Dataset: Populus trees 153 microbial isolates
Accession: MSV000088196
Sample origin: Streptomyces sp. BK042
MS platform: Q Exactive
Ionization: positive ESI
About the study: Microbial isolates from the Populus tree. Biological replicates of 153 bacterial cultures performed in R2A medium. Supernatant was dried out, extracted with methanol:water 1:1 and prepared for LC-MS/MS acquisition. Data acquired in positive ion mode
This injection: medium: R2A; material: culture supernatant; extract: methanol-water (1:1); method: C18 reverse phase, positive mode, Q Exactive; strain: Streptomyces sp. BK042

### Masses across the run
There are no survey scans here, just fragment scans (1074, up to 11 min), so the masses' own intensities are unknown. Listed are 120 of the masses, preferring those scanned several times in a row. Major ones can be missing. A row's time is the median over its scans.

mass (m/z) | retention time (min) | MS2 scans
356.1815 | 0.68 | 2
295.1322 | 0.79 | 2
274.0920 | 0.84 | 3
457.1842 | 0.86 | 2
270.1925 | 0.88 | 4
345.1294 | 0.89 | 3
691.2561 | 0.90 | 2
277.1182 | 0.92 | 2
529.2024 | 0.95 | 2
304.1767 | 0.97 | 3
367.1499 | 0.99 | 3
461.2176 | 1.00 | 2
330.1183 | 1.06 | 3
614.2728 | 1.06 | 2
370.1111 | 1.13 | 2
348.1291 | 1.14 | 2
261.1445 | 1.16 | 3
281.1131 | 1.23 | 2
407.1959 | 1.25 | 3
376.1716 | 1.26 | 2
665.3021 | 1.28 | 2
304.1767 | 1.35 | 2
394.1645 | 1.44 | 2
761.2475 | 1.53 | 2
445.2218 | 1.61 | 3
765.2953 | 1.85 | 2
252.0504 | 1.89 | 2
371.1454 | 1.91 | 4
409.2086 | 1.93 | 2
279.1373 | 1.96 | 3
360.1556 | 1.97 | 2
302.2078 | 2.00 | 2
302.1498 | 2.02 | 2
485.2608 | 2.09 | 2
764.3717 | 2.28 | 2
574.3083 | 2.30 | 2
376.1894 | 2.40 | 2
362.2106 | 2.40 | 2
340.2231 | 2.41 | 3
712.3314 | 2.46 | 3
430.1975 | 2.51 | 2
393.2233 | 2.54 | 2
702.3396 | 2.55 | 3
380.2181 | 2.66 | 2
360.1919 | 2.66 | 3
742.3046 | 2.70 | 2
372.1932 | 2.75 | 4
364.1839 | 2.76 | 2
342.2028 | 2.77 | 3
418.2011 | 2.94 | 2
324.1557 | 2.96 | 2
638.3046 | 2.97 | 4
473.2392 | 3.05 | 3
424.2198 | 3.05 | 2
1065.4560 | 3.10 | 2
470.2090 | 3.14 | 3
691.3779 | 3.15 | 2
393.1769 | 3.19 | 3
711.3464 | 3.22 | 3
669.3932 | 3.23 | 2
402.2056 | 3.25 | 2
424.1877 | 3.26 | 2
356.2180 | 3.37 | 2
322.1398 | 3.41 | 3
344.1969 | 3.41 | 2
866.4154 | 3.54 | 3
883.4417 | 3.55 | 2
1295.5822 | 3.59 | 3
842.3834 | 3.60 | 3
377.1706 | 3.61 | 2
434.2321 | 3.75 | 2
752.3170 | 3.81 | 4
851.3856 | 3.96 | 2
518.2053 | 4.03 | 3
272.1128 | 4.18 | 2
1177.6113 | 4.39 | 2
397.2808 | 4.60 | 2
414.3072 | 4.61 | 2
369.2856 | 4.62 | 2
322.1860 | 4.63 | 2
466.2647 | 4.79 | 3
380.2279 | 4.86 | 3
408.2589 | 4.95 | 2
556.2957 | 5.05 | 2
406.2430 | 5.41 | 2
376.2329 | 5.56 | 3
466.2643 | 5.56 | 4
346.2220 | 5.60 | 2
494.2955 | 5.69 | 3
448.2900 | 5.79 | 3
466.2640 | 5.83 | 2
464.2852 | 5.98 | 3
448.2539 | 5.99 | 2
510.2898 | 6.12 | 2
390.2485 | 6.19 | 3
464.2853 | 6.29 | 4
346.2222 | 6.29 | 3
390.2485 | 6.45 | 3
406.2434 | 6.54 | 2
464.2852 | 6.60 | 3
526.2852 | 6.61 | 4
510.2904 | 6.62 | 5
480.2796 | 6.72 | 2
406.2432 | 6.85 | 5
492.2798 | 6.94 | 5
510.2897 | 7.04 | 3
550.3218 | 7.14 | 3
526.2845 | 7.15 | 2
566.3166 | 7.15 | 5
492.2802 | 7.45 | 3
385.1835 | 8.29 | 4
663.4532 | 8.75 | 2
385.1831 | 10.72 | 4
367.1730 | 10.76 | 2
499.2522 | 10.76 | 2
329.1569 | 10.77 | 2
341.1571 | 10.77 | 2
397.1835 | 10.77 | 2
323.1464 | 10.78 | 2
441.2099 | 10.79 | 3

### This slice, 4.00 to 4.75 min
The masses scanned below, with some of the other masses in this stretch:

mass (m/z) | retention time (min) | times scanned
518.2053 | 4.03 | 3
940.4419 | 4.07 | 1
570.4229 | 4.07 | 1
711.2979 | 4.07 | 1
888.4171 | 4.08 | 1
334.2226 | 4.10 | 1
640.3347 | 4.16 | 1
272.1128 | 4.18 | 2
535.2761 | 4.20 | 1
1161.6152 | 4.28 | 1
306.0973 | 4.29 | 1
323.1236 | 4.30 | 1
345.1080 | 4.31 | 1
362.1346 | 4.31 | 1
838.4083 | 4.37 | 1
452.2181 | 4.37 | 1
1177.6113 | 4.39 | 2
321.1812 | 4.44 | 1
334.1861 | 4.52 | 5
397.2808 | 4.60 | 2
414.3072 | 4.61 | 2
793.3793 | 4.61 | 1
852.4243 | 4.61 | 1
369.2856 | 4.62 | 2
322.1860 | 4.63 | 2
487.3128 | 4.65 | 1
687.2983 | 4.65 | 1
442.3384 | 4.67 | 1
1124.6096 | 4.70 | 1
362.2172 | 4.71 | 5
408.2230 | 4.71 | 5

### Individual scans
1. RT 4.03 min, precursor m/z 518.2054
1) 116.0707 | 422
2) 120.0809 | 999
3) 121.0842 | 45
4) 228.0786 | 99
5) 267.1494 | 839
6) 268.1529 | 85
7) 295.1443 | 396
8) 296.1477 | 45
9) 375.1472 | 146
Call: Ion C25H33N3O7P+, likely [M+H]+ of C25H32N3O7P; structure open. Confidence 0.78. Likely class: Carboxylic acids and derivatives.
Assigned peaks:
- m/z 116.0707 C5H10NO2+
- m/z 120.0809 C8H10N+
- m/z 228.0786 C10H15NO3P+
- m/z 267.1494 C17H19N2O+
- m/z 295.1443 C18H19N2O2+
- m/z 375.1472 C19H24N2O4P+

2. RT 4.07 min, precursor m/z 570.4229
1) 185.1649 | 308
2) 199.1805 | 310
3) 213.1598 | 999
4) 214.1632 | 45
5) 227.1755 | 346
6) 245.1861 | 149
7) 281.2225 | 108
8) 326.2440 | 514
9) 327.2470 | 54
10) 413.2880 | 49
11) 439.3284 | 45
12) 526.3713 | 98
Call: Ion C29H56N5O6+, likely [M+H]+ of C29H55N5O6; structure open. Confidence 0.99. Likely class: Carboxylic acids and derivatives.
Assigned peaks:
- m/z 185.1649 C10H21N2O+
- m/z 199.1805 C11H23N2O+
- m/z 213.1598 C11H21N2O2+
- m/z 227.1755 C12H23N2O2+
- m/z 245.1861 C12H25N2O3+
- m/z 281.2225 C16H29N2O2+
- m/z 326.2440 C17H32N3O3+
- m/z 439.3284 C23H43N4O4+

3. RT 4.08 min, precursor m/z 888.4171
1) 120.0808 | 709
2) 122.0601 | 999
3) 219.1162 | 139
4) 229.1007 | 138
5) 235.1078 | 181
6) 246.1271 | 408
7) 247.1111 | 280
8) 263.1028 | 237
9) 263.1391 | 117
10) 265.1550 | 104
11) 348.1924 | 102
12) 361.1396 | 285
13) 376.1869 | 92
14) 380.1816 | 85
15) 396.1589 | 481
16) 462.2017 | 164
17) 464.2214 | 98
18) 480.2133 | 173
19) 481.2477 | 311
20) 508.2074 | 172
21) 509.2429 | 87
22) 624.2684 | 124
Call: By mass alone: 122.0601 C7H8NO+, 120.0808 C8H10N+. Possible markers: 120.0808 (phenylalanine immonium).

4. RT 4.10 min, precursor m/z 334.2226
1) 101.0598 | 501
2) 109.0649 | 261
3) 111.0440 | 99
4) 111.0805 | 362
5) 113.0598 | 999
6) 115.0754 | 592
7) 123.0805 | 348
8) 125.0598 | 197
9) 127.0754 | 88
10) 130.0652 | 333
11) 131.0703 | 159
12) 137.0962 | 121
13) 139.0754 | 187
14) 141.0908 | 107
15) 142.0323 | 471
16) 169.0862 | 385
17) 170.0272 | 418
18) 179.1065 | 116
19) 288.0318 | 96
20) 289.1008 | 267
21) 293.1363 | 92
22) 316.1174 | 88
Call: Ion formula C16H32NO6+; adduct and structure open. Confidence 0.90.
Assigned peaks:
- m/z 101.0598 C5H9O2+
- m/z 109.0649 C7H9O+
- m/z 111.0440 C6H7O2+
- m/z 111.0805 C7H11O+
- m/z 113.0598 C6H9O2+
- m/z 115.0754 C6H11O2+
- m/z 123.0805 C8H11O+
- m/z 125.0598 C7H9O2+
- m/z 127.0754 C7H11O2+
- m/z 137.0962 C9H13O+
- m/z 139.0754 C8H11O2+
- m/z 141.0908 C8H13O2+
- m/z 169.0862 C9H13O3+
- m/z 179.1065 C11H15O2+

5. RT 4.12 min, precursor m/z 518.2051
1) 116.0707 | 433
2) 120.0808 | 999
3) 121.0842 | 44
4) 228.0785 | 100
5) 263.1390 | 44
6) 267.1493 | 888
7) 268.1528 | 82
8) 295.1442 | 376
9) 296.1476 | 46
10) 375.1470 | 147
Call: Ion C25H33N3O7P+, likely [M+H]+ of C25H32N3O7P; structure open. Confidence 0.78. Likely class: Carboxylic acids and derivatives.
Assigned peaks:
- m/z 116.0707 C5H10NO2+
- m/z 120.0808 C8H10N+
- m/z 228.0785 C10H15NO3P+
- m/z 263.1390 C14H19N2O3+
- m/z 267.1493 C17H19N2O+
- m/z 295.1442 C18H19N2O2+
- m/z 375.1470 C19H24N2O4P+

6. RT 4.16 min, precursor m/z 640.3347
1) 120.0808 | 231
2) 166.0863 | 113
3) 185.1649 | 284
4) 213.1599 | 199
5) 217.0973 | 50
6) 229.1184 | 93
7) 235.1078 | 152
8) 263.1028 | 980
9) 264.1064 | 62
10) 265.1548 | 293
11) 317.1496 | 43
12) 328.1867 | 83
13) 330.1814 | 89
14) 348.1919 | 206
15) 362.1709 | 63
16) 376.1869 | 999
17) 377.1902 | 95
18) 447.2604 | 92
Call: Ion C33H46N5O8+, likely [M+H]+ of C33H45N5O8; structure open. Confidence 1.00. Likely class: Carboxylic acids and derivatives.
Assigned peaks:
- m/z 120.0808 C8H10N+
- m/z 166.0863 C9H12NO2+
- m/z 185.1649 C10H21N2O+
- m/z 213.1599 C11H21N2O2+
- m/z 217.0973 C12H13N2O2+
- m/z 229.1184 C10H17N2O4+
- m/z 235.1078 C12H15N2O3+
- m/z 263.1028 C13H15N2O4+
- m/z 265.1548 C14H21N2O3+
- m/z 317.1496 C17H21N2O4+
- m/z 328.1867 C15H26N3O5+
- m/z 330.1814 C18H24N3O3+
- m/z 348.1919 C18H26N3O4+
- m/z 362.1709 C18H24N3O5+
- m/z 376.1869 C19H26N3O5+
- m/z 447.2604 C23H35N4O5+

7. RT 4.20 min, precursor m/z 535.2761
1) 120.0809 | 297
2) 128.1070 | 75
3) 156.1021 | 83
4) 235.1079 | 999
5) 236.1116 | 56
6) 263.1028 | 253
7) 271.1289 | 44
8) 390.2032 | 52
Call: Ion C26H39N4O8+, likely [M+H]+ of C26H38N4O8; structure open. Confidence 1.00. Likely class: Polypeptides.
Assigned peaks:
- m/z 120.0809 C8H10N+
- m/z 128.1070 C7H14NO+
- m/z 156.1021 C8H14NO2+
- m/z 235.1079 C12H15N2O3+
- m/z 263.1028 C13H15N2O4+
- m/z 271.1289 C12H19N2O5+
- m/z 390.2032 C20H28N3O5+

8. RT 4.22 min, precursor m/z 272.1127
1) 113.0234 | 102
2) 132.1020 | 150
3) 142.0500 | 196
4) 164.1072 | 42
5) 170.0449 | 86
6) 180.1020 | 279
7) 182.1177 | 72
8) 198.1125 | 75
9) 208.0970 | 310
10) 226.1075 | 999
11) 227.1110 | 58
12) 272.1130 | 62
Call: Ion C12H18NO6+, likely [M+H]+ of C12H17NO6; structure open. Confidence 0.96. Likely class: Carboxylic acids and derivatives.
Assigned peaks:
- m/z 113.0234 C5H5O3+
- m/z 132.1020 C6H14NO2+
- m/z 142.0500 C6H8NO3+
- m/z 164.1072 C10H14NO+
- m/z 170.0449 C7H8NO4+
- m/z 180.1020 C10H14NO2+ (loss of C2H4O4)
- m/z 182.1177 C10H16NO2+ (loss of C2H2O4)
- m/z 198.1125 C10H16NO3+ (loss of C2H2O3)
- m/z 208.0970 C11H14NO3+ (loss of CH2O2 + H2O)
- m/z 226.1075 C11H16NO4+ (loss of CH2O2)
- m/z 272.1130 precursor

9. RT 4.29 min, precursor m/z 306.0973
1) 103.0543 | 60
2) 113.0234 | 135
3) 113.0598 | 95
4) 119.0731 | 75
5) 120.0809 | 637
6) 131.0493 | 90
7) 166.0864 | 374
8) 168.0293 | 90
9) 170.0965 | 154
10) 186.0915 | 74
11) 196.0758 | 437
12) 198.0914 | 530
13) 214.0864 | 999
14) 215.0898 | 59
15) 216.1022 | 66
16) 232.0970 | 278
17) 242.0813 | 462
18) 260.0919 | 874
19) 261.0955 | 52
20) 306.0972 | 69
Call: Ion formula C15H16NO6+; adduct and structure open. Confidence 1.00.
Assigned peaks:
- m/z 103.0543 C8H7+
- m/z 113.0234 C5H5O3+
- m/z 113.0598 C6H9O2+
- m/z 120.0809 C8H10N+
- m/z 131.0493 C9H7O+
- m/z 166.0864 C9H12NO2+
- m/z 168.0293 C7H6NO4+
- m/z 170.0965 C12H12N+
- m/z 186.0915 C12H12NO+
- m/z 196.0758 C13H10NO+
- m/z 198.0914 C13H12NO+
- m/z 214.0864 C13H12NO2+ (loss of C2H4O4)
- m/z 216.1022 C13H14NO2+ (loss of C2H2O4)
- m/z 232.0970 C13H14NO3+ (loss of C2H2O3)
- m/z 242.0813 C14H12NO3+ (loss of CH2O2 + H2O)
- m/z 260.0919 C14H14NO4+ (loss of CH2O2)
- m/z 306.0972 precursor

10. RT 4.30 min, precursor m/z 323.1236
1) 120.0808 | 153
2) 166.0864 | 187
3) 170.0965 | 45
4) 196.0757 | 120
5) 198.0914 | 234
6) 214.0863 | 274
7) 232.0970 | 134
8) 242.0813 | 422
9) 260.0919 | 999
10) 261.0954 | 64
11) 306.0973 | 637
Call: Ion formula C15H19N2O6+; adduct and structure open. Confidence 1.00. Likely class: Carboxylic acids and derivatives.
Assigned peaks:
- m/z 120.0808 C8H10N+
- m/z 166.0864 C9H12NO2+
- m/z 170.0965 C12H12N+
- m/z 196.0757 C13H10NO+
- m/z 198.0914 C13H12NO+
- m/z 214.0863 C13H12NO2+
- m/z 232.0970 C13H14NO3+ (loss of C2H5NO3)
- m/z 242.0813 C14H12NO3+
- m/z 260.0919 C14H14NO4+ (loss of CH5NO2)
- m/z 306.0973 C15H16NO6+ (loss of NH3)

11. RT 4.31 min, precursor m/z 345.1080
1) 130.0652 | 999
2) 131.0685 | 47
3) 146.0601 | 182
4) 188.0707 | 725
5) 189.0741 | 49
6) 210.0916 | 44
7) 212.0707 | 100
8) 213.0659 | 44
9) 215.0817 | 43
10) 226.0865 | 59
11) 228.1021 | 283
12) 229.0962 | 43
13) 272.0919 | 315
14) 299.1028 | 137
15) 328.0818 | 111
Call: Ion formula C17H17N2O6+; adduct and structure open. Confidence 1.00.
Assigned peaks:
- m/z 130.0652 C9H8N+
- m/z 146.0601 C9H8NO+
- m/z 188.0707 C11H10NO2+
- m/z 210.0916 C14H12NO+
- m/z 212.0707 C13H10NO2+
- m/z 213.0659 C12H9N2O2+
- m/z 215.0817 C12H11N2O2+
- m/z 226.0865 C14H12NO2+
- m/z 228.1021 C14H14NO2+
- m/z 272.0919 C15H14NO4+ (loss of C2H3NO2)
- m/z 299.1028 C16H15N2O4+ (loss of CH2O2)
- m/z 328.0818 C17H14NO6+ (loss of NH3)

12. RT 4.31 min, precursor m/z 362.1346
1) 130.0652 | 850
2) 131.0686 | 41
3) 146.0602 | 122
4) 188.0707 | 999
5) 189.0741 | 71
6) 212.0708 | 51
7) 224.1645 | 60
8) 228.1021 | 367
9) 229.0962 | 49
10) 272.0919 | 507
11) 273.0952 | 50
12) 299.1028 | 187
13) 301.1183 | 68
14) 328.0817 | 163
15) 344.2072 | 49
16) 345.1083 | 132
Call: Ion formula C17H20N3O6+; adduct and structure open. Confidence 0.99.
Assigned peaks:
- m/z 130.0652 C9H8N+
- m/z 146.0602 C9H8NO+
- m/z 188.0707 C11H10NO2+
- m/z 212.0708 C13H10NO2+
- m/z 228.1021 C14H14NO2+
- m/z 272.0919 C15H14NO4+ (loss of C2H6N2O2)
- m/z 299.1028 C16H15N2O4+ (loss of CH5NO2)
- m/z 301.1183 C16H17N2O4+ (loss of CH3NO2)
- m/z 345.1083 C17H17N2O6+ (loss of NH3)

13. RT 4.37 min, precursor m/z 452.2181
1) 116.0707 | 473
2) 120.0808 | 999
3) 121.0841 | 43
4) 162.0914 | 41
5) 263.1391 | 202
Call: Ion C25H30N3O5+, likely [M+H]+ of C25H29N3O5; structure open. Confidence 0.99.
Assigned peaks:
- m/z 116.0707 C5H10NO2+
- m/z 120.0808 C8H10N+
- m/z 162.0914 C10H12NO+
- m/z 263.1391 C14H19N2O3+
Possible structures for C25H29N3O5 [M+H]+ (probability):
- CC(=O)NC(Cc1ccccc1)C(=O)NC(Cc1ccccc1)C(=O)N1CCCC1C(=O)O (in silico), p=0.17
- not listed, p=0.83

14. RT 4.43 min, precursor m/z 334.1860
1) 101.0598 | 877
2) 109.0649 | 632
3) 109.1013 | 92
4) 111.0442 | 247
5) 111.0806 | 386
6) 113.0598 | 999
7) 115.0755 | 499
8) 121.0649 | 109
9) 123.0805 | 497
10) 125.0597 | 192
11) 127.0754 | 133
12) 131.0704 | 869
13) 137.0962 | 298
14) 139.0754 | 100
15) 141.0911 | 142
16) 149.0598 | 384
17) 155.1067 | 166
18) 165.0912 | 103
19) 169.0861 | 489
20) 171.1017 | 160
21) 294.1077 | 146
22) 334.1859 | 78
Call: Ion C15H28NO7+, likely [M+NH4]+ of C15H24O7; structure open. Confidence 0.87.
Assigned peaks:
- m/z 101.0598 C5H9O2+
- m/z 109.0649 C7H9O+
- m/z 109.1013 C8H13+
- m/z 111.0442 C6H7O2+
- m/z 111.0806 C7H11O+
- m/z 113.0598 C6H9O2+
- m/z 115.0755 C6H11O2+
- m/z 121.0649 C8H9O+
- m/z 123.0805 C8H11O+
- m/z 125.0597 C7H9O2+
- m/z 127.0754 C7H11O2+
- m/z 131.0704 C6H11O3+
- m/z 137.0962 C9H13O+
- m/z 139.0754 C8H11O2+
- m/z 141.0911 C8H13O2+
- m/z 149.0598 C9H9O2+
- m/z 155.1067 C9H15O2+
- m/z 165.0912 C10H13O2+
- m/z 169.0861 C9H13O3+
- m/z 171.1017 C9H15O3+
- m/z 334.1859 precursor

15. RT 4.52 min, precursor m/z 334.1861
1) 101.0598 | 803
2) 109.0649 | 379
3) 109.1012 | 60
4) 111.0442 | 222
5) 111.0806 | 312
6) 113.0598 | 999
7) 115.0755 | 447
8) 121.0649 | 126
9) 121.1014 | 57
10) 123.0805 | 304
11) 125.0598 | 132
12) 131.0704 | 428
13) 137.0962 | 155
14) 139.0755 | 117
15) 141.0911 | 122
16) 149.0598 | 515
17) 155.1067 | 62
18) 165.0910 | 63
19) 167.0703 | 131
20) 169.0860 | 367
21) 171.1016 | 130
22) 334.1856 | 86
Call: Ion C15H28NO7+, likely [M+NH4]+ of C15H24O7; structure open. Confidence 0.87.
Assigned peaks:
- m/z 101.0598 C5H9O2+
- m/z 109.0649 C7H9O+
- m/z 109.1012 C8H13+
- m/z 111.0442 C6H7O2+
- m/z 111.0806 C7H11O+
- m/z 113.0598 C6H9O2+
- m/z 115.0755 C6H11O2+
- m/z 121.0649 C8H9O+
- m/z 121.1014 C9H13+
- m/z 123.0805 C8H11O+
- m/z 125.0598 C7H9O2+
- m/z 131.0704 C6H11O3+
- m/z 137.0962 C9H13O+
- m/z 139.0755 C8H11O2+
- m/z 141.0911 C8H13O2+
- m/z 149.0598 C9H9O2+
- m/z 155.1067 C9H15O2+
- m/z 165.0910 C10H13O2+
- m/z 167.0703 C9H11O3+
- m/z 169.0860 C9H13O3+
- m/z 171.1016 C9H15O3+
- m/z 334.1856 precursor

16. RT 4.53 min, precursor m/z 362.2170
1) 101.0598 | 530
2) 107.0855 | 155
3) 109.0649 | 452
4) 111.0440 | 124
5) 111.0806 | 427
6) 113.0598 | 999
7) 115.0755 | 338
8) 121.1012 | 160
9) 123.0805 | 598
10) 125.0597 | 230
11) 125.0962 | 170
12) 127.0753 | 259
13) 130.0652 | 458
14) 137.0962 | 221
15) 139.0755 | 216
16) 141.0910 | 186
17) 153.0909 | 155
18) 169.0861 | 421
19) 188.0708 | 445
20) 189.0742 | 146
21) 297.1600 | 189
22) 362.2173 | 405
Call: Ion formula probably C17H32NO7+. Confidence 0.76.
Assigned peaks:
- m/z 101.0598 C5H9O2+
- m/z 107.0855 C8H11+
- m/z 109.0649 C7H9O+
- m/z 111.0440 C6H7O2+
- m/z 111.0806 C7H11O+
- m/z 113.0598 C6H9O2+
- m/z 115.0755 C6H11O2+
- m/z 121.1012 C9H13+
- m/z 123.0805 C8H11O+
- m/z 125.0597 C7H9O2+
- m/z 125.0962 C8H13O+
- m/z 127.0753 C7H11O2+
- m/z 137.0962 C9H13O+
- m/z 139.0755 C8H11O2+
- m/z 141.0910 C8H13O2+
- m/z 153.0909 C9H13O2+
- m/z 169.0861 C9H13O3+
- m/z 188.0708 C11H10NO2+
- m/z 362.2173 precursor

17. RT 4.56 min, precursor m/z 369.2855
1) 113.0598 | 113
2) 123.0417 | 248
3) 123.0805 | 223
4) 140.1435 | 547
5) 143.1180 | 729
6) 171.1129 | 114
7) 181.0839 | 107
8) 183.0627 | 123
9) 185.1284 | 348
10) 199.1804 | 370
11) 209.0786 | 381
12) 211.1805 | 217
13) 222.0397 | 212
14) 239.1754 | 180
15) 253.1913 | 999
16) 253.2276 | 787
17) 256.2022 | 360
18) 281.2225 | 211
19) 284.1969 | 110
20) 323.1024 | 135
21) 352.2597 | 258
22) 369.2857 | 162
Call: Ion formula probably C19H37N4O3+. Confidence 0.82.
Assigned peaks:
- m/z 113.0598 C6H9O2+
- m/z 123.0805 C8H11O+
- m/z 140.1435 C9H18N+
- m/z 143.1180 C7H15N2O+
- m/z 171.1129 C8H15N2O2+
- m/z 181.0839 C8H11N3O2+•
- m/z 185.1284 C9H17N2O2+
- m/z 199.1804 C11H23N2O+
- m/z 211.1805 C12H23N2O+
- m/z 239.1754 C13H23N2O2+
- m/z 253.1913 C14H25N2O2+
- m/z 253.2276 C15H29N2O+
- m/z 256.2022 C13H26N3O2+
- m/z 281.2225 C16H29N2O2+ (loss of C3H8N2O)
- m/z 284.1969 C14H26N3O3+ (loss of C5H11N)
- m/z 352.2597 C19H34N3O3+ (loss of NH3)
- m/z 369.2857 precursor

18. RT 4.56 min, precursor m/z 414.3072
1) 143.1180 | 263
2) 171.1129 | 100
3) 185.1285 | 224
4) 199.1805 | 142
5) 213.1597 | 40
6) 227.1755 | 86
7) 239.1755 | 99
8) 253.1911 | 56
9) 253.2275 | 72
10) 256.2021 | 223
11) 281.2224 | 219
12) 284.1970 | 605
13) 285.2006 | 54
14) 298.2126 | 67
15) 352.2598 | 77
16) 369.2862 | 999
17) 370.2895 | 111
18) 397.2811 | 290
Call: Ion C20H40N5O4+, likely [M+NH4]+ of C20H36N4O4; structure open. Confidence 0.92.
Assigned peaks:
- m/z 143.1180 C7H15N2O+
- m/z 171.1129 C8H15N2O2+
- m/z 185.1285 C9H17N2O2+
- m/z 199.1805 C11H23N2O+
- m/z 213.1597 C11H21N2O2+
- m/z 227.1755 C12H23N2O2+
- m/z 239.1755 C13H23N2O2+
- m/z 253.1911 C14H25N2O2+
- m/z 253.2275 C15H29N2O+
- m/z 256.2021 C13H26N3O2+
- m/z 281.2224 C16H29N2O2+
- m/z 284.1970 C14H26N3O3+
- m/z 298.2126 C15H28N3O3+
- m/z 352.2598 C19H34N3O3+ (loss of CH6N2O)
- m/z 369.2862 C19H37N4O3+ (loss of CH3NO)
- m/z 397.2811 C20H37N4O4+ (loss of NH3)

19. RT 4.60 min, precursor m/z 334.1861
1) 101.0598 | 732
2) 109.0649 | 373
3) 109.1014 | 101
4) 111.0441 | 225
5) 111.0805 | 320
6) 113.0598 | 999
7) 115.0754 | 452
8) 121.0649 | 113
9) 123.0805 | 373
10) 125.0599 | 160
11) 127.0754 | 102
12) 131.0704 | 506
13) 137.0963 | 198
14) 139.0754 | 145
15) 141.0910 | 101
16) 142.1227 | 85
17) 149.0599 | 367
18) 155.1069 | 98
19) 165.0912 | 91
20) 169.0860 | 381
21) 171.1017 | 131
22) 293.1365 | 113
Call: Ion C15H28NO7+, likely [M+NH4]+ of C15H24O7; structure open. Confidence 0.87.
Assigned peaks:
- m/z 101.0598 C5H9O2+
- m/z 109.0649 C7H9O+
- m/z 109.1014 C8H13+
- m/z 111.0441 C6H7O2+
- m/z 111.0805 C7H11O+
- m/z 113.0598 C6H9O2+
- m/z 115.0754 C6H11O2+
- m/z 121.0649 C8H9O+
- m/z 123.0805 C8H11O+
- m/z 125.0599 C7H9O2+
- m/z 127.0754 C7H11O2+
- m/z 131.0704 C6H11O3+
- m/z 137.0963 C9H13O+
- m/z 139.0754 C8H11O2+
- m/z 141.0910 C8H13O2+
- m/z 149.0599 C9H9O2+
- m/z 155.1069 C9H15O2+
- m/z 165.0912 C10H13O2+
- m/z 169.0860 C9H13O3+
- m/z 171.1017 C9H15O3+

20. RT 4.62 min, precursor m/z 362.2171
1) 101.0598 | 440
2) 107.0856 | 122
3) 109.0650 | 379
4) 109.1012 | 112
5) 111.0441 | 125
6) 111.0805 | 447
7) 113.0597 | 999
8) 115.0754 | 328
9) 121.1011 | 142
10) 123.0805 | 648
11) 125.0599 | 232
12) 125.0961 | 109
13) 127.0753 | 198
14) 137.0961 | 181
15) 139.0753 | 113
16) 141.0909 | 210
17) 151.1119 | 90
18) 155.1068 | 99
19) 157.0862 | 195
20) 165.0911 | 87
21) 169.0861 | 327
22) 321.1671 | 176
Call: Ion C17H32NO7+, likely [M+NH4]+ of C17H28O7; structure open. Confidence 0.75.
Assigned peaks:
- m/z 101.0598 C5H9O2+
- m/z 107.0856 C8H11+
- m/z 109.0650 C7H9O+
- m/z 109.1012 C8H13+
- m/z 111.0441 C6H7O2+
- m/z 111.0805 C7H11O+
- m/z 113.0597 C6H9O2+
- m/z 115.0754 C6H11O2+
- m/z 121.1011 C9H13+
- m/z 123.0805 C8H11O+
- m/z 125.0599 C7H9O2+
- m/z 125.0961 C8H13O+
- m/z 127.0753 C7H11O2+
- m/z 137.0961 C9H13O+
- m/z 139.0753 C8H11O2+
- m/z 141.0909 C8H13O2+
- m/z 151.1119 C10H15O+
- m/z 155.1068 C9H15O2+
- m/z 157.0862 C8H13O3+
- m/z 165.0911 C10H13O2+
- m/z 169.0861 C9H13O3+

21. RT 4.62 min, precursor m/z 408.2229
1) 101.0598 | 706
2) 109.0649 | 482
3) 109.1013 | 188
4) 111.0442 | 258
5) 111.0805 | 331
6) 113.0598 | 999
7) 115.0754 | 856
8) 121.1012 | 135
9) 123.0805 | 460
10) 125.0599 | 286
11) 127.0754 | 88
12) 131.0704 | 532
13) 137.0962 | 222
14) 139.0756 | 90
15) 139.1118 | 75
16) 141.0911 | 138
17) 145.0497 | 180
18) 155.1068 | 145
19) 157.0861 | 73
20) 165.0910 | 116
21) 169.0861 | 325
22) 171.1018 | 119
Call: Ion C18H34NO9+, likely [M+NH4]+ of C18H30O9; structure open. Confidence 0.76.
Assigned peaks:
- m/z 101.0598 C5H9O2+
- m/z 109.0649 C7H9O+
- m/z 109.1013 C8H13+
- m/z 111.0442 C6H7O2+
- m/z 111.0805 C7H11O+
- m/z 113.0598 C6H9O2+
- m/z 115.0754 C6H11O2+
- m/z 121.1012 C9H13+
- m/z 123.0805 C8H11O+
- m/z 125.0599 C7H9O2+
- m/z 127.0754 C7H11O2+
- m/z 131.0704 C6H11O3+
- m/z 137.0962 C9H13O+
- m/z 139.0756 C8H11O2+
- m/z 139.1118 C9H15O+
- m/z 141.0911 C8H13O2+
- m/z 145.0497 C6H9O4+
- m/z 155.1068 C9H15O2+
- m/z 157.0861 C8H13O3+
- m/z 165.0910 C10H13O2+
- m/z 169.0861 C9H13O3+
- m/z 171.1018 C9H15O3+

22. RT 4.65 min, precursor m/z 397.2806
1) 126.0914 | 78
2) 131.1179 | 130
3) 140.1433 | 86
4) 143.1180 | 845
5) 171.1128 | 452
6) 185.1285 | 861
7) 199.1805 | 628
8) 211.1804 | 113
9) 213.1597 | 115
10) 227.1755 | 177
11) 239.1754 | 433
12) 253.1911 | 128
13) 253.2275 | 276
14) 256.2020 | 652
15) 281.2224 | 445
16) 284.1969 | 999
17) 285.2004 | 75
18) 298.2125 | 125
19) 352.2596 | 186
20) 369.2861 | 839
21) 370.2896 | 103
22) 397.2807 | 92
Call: Appears at about the same time as scan 18, and together they fit one molecule, C20H36N4O4, as [M+NH4]+ there and [M+H]+ here. That would make the ion C20H37N4O4+.
Assigned peaks:
- m/z 126.0914 C7H12NO+
- m/z 131.1179 C6H15N2O+
- m/z 140.1433 C9H18N+
- m/z 143.1180 C7H15N2O+
- m/z 171.1128 C8H15N2O2+
- m/z 185.1285 C9H17N2O2+
- m/z 199.1805 C11H23N2O+
- m/z 211.1804 C12H23N2O+
- m/z 213.1597 C11H21N2O2+
- m/z 227.1755 C12H23N2O2+
- m/z 239.1754 C13H23N2O2+
- m/z 253.1911 C14H25N2O2+
- m/z 253.2275 C15H29N2O+
- m/z 256.2020 C13H26N3O2+
- m/z 281.2224 C16H29N2O2+
- m/z 284.1969 C14H26N3O3+
- m/z 298.2125 C15H28N3O3+ (loss of C5H9NO)
- m/z 352.2596 C19H34N3O3+ (loss of CH3NO)
- m/z 369.2861 C19H37N4O3+ (loss of CO)
- m/z 397.2807 precursor

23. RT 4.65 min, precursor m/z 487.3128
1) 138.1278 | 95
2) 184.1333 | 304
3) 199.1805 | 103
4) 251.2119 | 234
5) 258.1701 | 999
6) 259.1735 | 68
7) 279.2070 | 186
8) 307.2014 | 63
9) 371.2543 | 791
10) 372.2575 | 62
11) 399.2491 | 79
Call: Formula candidates: C23H43N4O7+ 0.16. By mass alone: 138.1278 C9H16N+.

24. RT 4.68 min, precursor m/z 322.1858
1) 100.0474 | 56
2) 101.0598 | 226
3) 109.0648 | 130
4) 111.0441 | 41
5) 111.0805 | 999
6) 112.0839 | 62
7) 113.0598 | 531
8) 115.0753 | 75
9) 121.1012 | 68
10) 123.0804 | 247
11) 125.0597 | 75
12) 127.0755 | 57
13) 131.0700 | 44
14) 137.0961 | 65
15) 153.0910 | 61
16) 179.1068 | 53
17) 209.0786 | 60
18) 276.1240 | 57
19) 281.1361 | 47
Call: Ion C14H28NO7+, likely [M+NH4]+ of C14H24O7; structure open. Confidence 0.89.
Assigned peaks:
- m/z 101.0598 C5H9O2+
- m/z 109.0648 C7H9O+
- m/z 111.0441 C6H7O2+
- m/z 111.0805 C7H11O+
- m/z 113.0598 C6H9O2+
- m/z 115.0753 C6H11O2+
- m/z 121.1012 C9H13+
- m/z 123.0804 C8H11O+
- m/z 125.0597 C7H9O2+
- m/z 127.0755 C7H11O2+
- m/z 131.0700 C6H11O3+
- m/z 137.0961 C9H13O+
- m/z 153.0910 C9H13O2+
- m/z 179.1068 C11H15O2+

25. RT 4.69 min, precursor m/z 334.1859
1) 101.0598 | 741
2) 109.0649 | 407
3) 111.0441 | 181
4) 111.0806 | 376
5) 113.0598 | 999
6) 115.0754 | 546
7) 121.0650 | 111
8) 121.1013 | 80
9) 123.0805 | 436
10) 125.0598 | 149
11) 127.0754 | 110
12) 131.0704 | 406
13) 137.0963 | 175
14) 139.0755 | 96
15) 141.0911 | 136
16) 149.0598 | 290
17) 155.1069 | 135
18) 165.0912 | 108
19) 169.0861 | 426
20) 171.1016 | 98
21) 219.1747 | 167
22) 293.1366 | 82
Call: Ion C15H28NO7+, likely [M+NH4]+ of C15H24O7; structure open. Confidence 0.88.
Assigned peaks:
- m/z 101.0598 C5H9O2+
- m/z 109.0649 C7H9O+
- m/z 111.0441 C6H7O2+
- m/z 111.0806 C7H11O+
- m/z 113.0598 C6H9O2+
- m/z 115.0754 C6H11O2+
- m/z 121.0650 C8H9O+
- m/z 121.1013 C9H13+
- m/z 123.0805 C8H11O+
- m/z 125.0598 C7H9O2+
- m/z 127.0754 C7H11O2+
- m/z 131.0704 C6H11O3+
- m/z 137.0963 C9H13O+
- m/z 139.0755 C8H11O2+
- m/z 141.0911 C8H13O2+
- m/z 149.0598 C9H9O2+
- m/z 155.1069 C9H15O2+
- m/z 165.0912 C10H13O2+
- m/z 169.0861 C9H13O3+
- m/z 171.1016 C9H15O3+

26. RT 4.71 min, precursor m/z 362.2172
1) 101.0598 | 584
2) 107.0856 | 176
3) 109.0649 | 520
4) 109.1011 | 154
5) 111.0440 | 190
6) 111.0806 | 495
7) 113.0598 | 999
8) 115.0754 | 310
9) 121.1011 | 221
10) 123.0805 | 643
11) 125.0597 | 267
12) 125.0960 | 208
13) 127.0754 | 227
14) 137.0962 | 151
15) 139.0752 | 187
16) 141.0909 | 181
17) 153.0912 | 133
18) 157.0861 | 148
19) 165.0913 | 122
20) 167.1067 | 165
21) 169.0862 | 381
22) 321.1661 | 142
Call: Ion C17H32NO7+, likely [M+NH4]+ of C17H28O7; structure open. Confidence 0.75.
Assigned peaks:
- m/z 101.0598 C5H9O2+
- m/z 107.0856 C8H11+
- m/z 109.0649 C7H9O+
- m/z 109.1011 C8H13+
- m/z 111.0440 C6H7O2+
- m/z 111.0806 C7H11O+
- m/z 113.0598 C6H9O2+
- m/z 115.0754 C6H11O2+
- m/z 121.1011 C9H13+
- m/z 123.0805 C8H11O+
- m/z 125.0597 C7H9O2+
- m/z 125.0960 C8H13O+
- m/z 127.0754 C7H11O2+
- m/z 137.0962 C9H13O+
- m/z 139.0752 C8H11O2+
- m/z 141.0909 C8H13O2+
- m/z 153.0912 C9H13O2+
- m/z 157.0861 C8H13O3+
- m/z 165.0913 C10H13O2+
- m/z 167.1067 C10H15O2+
- m/z 169.0862 C9H13O3+

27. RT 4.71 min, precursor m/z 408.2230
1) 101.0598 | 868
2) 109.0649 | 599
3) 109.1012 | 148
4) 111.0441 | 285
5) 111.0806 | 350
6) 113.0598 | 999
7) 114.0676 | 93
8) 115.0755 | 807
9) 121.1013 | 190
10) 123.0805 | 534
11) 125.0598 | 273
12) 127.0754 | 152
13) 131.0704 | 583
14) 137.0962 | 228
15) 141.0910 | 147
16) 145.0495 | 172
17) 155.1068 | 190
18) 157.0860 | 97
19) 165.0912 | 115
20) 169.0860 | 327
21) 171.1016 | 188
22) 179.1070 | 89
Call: Ion C18H34NO9+, likely [M+NH4]+ of C18H30O9; structure open. Confidence 0.76.
Assigned peaks:
- m/z 101.0598 C5H9O2+
- m/z 109.0649 C7H9O+
- m/z 109.1012 C8H13+
- m/z 111.0441 C6H7O2+
- m/z 111.0806 C7H11O+
- m/z 113.0598 C6H9O2+
- m/z 115.0755 C6H11O2+
- m/z 121.1013 C9H13+
- m/z 123.0805 C8H11O+
- m/z 125.0598 C7H9O2+
- m/z 127.0754 C7H11O2+
- m/z 131.0704 C6H11O3+
- m/z 137.0962 C9H13O+
- m/z 141.0910 C8H13O2+
- m/z 145.0495 C6H9O4+
- m/z 155.1068 C9H15O2+
- m/z 157.0860 C8H13O3+
- m/z 165.0912 C10H13O2+
- m/z 169.0860 C9H13O3+
- m/z 171.1016 C9H15O3+
- m/z 179.1070 C11H15O2+

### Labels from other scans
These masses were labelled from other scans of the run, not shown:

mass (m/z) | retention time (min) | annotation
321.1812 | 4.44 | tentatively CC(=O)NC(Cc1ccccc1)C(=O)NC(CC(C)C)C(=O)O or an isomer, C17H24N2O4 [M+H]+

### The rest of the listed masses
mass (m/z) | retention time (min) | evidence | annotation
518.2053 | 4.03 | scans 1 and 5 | probably C25H32N3O7P [M+H]+
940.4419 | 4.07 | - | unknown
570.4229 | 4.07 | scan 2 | probably C29H55N5O6 [M+H]+
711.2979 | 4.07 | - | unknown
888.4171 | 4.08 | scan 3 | unknown
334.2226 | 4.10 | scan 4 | C16H32NO6+
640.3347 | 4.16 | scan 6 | probably C33H45N5O8 [M+H]+
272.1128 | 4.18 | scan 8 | probably C12H17NO6 [M+H]+
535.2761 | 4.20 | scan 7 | probably C26H38N4O8 [M+H]+
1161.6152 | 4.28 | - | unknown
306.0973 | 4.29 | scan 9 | C15H16NO6+
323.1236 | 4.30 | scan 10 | C15H19N2O6+
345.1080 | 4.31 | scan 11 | C17H17N2O6+
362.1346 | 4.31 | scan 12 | C17H20N3O6+
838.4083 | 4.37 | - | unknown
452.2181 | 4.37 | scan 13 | probably C25H29N3O5 [M+H]+
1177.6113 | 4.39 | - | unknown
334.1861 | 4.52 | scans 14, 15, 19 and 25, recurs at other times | probably C15H24O7 [M+NH4]+ (perhaps background, or a peak's tail)
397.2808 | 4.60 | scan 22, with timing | probably [M+H]+ of the molecule that gives 414.3072 (C20H36N4O4)
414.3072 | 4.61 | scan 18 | probably C20H36N4O4 [M+NH4]+
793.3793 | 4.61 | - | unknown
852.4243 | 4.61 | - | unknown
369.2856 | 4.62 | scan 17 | tentatively C19H37N4O3+
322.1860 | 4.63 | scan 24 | probably C14H24O7 [M+NH4]+
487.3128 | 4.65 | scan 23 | unknown
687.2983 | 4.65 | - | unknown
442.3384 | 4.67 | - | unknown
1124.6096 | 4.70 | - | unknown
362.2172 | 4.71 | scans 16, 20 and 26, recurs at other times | probably C17H28O7 [M+NH4]+ (perhaps background, or a peak's tail)
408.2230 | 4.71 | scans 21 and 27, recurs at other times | probably C18H30O9 [M+NH4]+ (perhaps background, or a peak's tail)

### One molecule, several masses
- At 4.61 min, 2 masses probably come from one molecule, C20H36N4O4: 414.3072 [M+NH4]+ and 397.2808 [M+H]+.